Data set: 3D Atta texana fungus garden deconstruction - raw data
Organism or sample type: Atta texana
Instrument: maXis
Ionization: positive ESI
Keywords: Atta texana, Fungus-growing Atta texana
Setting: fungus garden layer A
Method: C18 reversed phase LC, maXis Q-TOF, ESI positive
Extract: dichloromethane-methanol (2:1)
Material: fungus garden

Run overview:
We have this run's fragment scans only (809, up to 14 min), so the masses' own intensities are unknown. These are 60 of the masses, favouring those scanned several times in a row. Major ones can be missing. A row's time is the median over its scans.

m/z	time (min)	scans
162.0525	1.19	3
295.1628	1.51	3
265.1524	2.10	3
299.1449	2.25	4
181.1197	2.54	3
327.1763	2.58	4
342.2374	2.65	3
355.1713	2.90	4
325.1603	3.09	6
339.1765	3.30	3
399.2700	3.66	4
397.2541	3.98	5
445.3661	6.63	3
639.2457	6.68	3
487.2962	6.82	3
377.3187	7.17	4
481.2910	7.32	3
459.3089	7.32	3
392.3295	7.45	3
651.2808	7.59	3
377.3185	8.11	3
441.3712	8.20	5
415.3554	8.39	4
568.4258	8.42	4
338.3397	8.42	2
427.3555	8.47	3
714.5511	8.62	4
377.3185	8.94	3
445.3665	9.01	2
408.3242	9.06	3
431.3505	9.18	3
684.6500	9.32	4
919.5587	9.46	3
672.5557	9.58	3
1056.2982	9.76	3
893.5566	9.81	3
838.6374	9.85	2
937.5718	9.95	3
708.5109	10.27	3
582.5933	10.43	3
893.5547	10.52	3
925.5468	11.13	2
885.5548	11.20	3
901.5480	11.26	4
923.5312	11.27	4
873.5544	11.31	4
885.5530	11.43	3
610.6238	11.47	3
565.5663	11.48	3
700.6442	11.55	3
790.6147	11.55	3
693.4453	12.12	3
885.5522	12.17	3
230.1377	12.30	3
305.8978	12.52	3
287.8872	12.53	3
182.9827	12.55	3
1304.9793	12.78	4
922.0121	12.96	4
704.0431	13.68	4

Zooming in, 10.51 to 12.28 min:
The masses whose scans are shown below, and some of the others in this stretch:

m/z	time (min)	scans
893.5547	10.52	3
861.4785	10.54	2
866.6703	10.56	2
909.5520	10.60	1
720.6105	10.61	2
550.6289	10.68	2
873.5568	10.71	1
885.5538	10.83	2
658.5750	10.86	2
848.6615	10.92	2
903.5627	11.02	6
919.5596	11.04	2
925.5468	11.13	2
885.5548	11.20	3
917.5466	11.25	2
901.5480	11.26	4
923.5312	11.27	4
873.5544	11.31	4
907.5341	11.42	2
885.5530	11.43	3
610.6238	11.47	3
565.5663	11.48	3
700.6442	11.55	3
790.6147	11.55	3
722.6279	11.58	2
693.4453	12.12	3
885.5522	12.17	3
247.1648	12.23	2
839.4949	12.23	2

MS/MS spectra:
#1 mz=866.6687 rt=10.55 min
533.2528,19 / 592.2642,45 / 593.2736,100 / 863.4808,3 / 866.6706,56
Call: Best ion formula, uncertain: C48H93NNaO10+. This ion alone may not settle the call. Much of the strong signal is not assigned to this ion.

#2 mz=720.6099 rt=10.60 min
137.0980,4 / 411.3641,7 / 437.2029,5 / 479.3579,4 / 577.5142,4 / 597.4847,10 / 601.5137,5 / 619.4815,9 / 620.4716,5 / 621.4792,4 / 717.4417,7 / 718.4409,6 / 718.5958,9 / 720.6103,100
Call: Best ion formula, uncertain: C44H82NO6+. This scan alone may not settle the call.

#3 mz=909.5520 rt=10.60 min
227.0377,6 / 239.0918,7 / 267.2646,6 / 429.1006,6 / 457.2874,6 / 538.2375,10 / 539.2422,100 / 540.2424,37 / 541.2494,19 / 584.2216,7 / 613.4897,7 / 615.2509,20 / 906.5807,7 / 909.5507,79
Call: Ion C55H74N4NaO6+, likely [M+Na]+ of C55H74N4O6; structure open. Class: Tetrapyrroles and derivatives. This ion alone may not settle the call.
Fragment ions: 227.0377 = C5H8N4NaO5+; 540.2424 = C36H32N2O3+•; 615.2509 = C38H35N2O6+; 909.5507 = C55H74N4NaO6+ (precursor)

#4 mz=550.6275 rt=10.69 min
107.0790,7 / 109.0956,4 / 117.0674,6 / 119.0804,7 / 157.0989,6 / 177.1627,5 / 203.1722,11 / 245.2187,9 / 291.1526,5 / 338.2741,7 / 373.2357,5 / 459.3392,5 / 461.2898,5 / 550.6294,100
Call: Best ion formula, uncertain: C38H80N+.

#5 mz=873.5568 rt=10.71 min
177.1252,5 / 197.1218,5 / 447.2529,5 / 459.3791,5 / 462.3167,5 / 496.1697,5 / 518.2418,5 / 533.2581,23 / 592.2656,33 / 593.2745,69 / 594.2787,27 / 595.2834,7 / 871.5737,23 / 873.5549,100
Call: Reads as siloxane background ion. This scan alone may not settle the call.

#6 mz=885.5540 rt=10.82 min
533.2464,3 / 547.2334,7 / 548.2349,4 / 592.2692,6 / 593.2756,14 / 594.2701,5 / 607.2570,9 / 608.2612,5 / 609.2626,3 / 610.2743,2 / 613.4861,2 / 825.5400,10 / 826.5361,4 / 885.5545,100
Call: Ion C55H73N4O6+, likely [M+H]+ of C55H72N4O6; structure open. Class: Tetrapyrroles and derivatives. This scan alone may not settle the call.
Ranked candidates for C55H72N4O6 [M+H]+: Pheophytin-b, C=Cc1c(C)c2cc3nc(c4c5[nH]c(cc6nc(cc1[nH]2)C(C=O)=C6CC)c(C)c5C(=O)C4C(=O)OC)C(CCC(=O)OCC=C(C)CCCC(C)CCCC(C)CCCC(C)C)C3C: 0.16; C=CC1=C(C)c2cc3[nH]c(c4c5nc(cc6[nH]c(cc1n2)c(C=O)c6CC)C(C)=C5C(=O)C4C(=O)OC)C(CCC(=O)OCC=C(C)CCCC(C)CCCC(C)CCCC(C)C)C3C: 0.08; CCC1=C(C)c2cc3[nH]c(cc4nc(c5c6[nH]c(cc1n2)c(C)c6C(O)=C5C(=O)OC)C(CCC(=O)OCC=C(C)CCCC(C)CCCC(C)CCCC(C)C)=C4C)c(C)c3C(C)=O: 0.03; CCC1=C(C)c2cc3[nH]c(cc4nc(c5c6[nH]c(cc1n2)c(C)c6C(=O)C=5C(=O)OC)C(CCC(=O)OCC=C(C)CCCC(C)CCCC(C)CCCC(C)C)=C4C)c(C)c3=C(C)O: 0.03; C=CC1=C(CO)c2cc3[nH]c(cc4nc(c5c6[nH]c(cc1n2)c(C)c6C(O)=C5C(=O)OC)C(CCC(=O)OCC=C(C)CCCC(C)CCCC(C)CCCC(C)C)C4C)c(C)c3C=C: 0.03; not listed: 0.67
Fragment ions: 547.2334 = C33H31N4O4+; 592.2692 = C37H38NO6+; 593.2756 = C35H37N4O5+; 594.2701 = C36H38N2O6+•; 607.2570 = C35H35N4O6+; 608.2612 = C35H36N4O6+•; 825.5400 = C54H71N3O4+•; 885.5545 = C55H73N4O6+ (precursor)

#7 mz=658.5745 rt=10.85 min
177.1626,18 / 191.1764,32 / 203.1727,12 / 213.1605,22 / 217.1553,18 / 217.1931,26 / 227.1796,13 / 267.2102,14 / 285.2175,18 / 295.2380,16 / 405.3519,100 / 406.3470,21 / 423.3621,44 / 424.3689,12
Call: Best ion formula, uncertain: C42H76NO4+. This spectrum alone may not be enough to confirm it. Much of the strong signal is not assigned to this ion.

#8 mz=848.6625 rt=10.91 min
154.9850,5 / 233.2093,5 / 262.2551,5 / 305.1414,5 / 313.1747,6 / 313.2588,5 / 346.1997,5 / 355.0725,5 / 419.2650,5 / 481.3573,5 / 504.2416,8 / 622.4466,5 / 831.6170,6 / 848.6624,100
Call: Best ion formula, uncertain: C48H91NNaO9+. This ion alone may not settle the call.

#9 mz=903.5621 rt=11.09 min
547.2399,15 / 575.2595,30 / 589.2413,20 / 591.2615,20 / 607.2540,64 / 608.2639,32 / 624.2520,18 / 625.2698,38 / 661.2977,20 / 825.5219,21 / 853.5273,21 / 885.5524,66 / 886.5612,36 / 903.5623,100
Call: Ion C55H75N4O7+, likely [M+H]+ of C55H74N4O7; structure open. Class: Tetrapyrroles and derivatives.
Ranked candidates for C55H74N4O7 [M+H]+: C=Cc1c(C)c2cc3nc(c4c5nc(cc6[nH]c(cc1[nH]2)c(C)c6CC)C(C)=C5C(=O)OC4(O)C(=O)OC)C(CCC(=O)OCC=C(C)CCCC(C)CCCC(C)CCCC(C)C)C3C: 0.18; C=Cc1c(C)c2cc3nc(c4c5[nH]c(cc6nc(cc1[nH]2)C(CO)=C6CC)c(C)c5C(=O)C4(O)C(=O)OC)C(CCC(=O)OCC=C(C)CCCC(C)CCCC(C)CCCC(C)C)C3C (in silico): 0.03; not listed: 0.79
Fragment ions: 575.2595 = C32H37N3O7+•; 589.2413 = C35H33N4O5+; 591.2615 = C35H35N4O5+; 607.2540 = C35H35N4O6+; 608.2639 = C37H38NO7+; 825.5219 = C54H69N2O5+ (CH6N2O2 lost); 853.5273 = C54H69N4O5+; 885.5524 = C55H73N4O6+ (H2O lost); 886.5612 = C55H74N4O6+•; 903.5623 = C55H75N4O7+ (precursor)

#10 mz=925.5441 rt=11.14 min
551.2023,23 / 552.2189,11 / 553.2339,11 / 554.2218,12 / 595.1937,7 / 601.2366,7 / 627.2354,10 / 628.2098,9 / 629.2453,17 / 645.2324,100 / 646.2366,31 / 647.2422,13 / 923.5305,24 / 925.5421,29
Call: Best ion formula, uncertain: C55H74N4NaO7+.
Fragment ions: 627.2354 = C38H36NaO7+; 645.2324 = C35H34N4NaO7+; 925.5421 = C55H74N4NaO7+ (precursor)

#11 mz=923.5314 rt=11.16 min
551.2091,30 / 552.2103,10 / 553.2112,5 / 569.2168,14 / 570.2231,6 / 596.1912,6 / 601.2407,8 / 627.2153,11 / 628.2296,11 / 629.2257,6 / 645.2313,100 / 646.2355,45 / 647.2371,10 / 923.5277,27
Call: Best ion formula, uncertain: C55H72N4NaO7+. This scan alone may not settle the call.
Fragment ions: 551.2091 = C35H30NNaO4+•; 601.2407 = C34H34N4NaO5+; 923.5277 = C55H72N4NaO7+ (precursor)

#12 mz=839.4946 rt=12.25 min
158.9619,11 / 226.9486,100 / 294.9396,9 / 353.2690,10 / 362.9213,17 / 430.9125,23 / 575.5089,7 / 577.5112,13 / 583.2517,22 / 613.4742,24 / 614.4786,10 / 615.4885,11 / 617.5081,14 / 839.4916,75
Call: Best ion formula, uncertain: C46H72NaO12+. This scan alone may not settle the call.

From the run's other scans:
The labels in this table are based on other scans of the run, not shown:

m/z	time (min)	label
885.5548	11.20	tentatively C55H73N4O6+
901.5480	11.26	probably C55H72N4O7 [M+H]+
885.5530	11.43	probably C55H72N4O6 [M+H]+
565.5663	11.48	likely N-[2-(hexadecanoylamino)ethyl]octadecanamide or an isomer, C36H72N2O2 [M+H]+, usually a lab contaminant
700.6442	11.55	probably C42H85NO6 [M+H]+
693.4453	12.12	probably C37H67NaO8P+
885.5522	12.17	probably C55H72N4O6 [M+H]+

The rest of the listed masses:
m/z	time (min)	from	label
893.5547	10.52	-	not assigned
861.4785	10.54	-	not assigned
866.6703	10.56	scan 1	tentatively C48H93NNaO10+ (the spectrum may be mixed)
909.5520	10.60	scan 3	probably C55H74N4O6 [M+Na]+
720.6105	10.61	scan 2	tentatively C44H82NO6+
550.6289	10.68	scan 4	tentatively C38H80N+
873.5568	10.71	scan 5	probably a siloxane background ion
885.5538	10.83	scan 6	probably C55H72N4O6 [M+H]+
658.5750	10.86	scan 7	tentatively C42H76NO4+ (the spectrum may be mixed)
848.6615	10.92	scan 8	tentatively C48H91NNaO9+
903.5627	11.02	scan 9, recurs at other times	probably C55H74N4O7 [M+H]+ (perhaps background, or a peak's tail)
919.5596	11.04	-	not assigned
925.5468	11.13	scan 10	tentatively C55H74N4NaO7+
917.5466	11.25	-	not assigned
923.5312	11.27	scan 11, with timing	probably [M+Na]+ of the molecule that gives 901.5480 (C55H72N4O7)
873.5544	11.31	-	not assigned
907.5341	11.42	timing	probably [M+Na]+ of the molecule that gives 885.5530 (C55H72N4O6)
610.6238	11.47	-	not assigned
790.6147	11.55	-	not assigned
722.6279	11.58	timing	probably [M+Na]+ of the molecule that gives 700.6442 (C42H85NO6)
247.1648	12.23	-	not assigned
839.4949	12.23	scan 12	tentatively C46H72NaO12+

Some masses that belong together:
- At 11.26 min, 2 masses probably come from one molecule, C55H72N4O7: 901.5480 [M+H]+ and 923.5312 [M+Na]+.
- At 11.43 min, 2 masses probably come from one molecule, C55H72N4O6: 885.5530 [M+H]+ and 907.5341 [M+Na]+.
- At 11.55 min, 2 masses probably come from one molecule, C42H85NO6: 700.6442 [M+H]+ and 722.6279 [M+Na]+.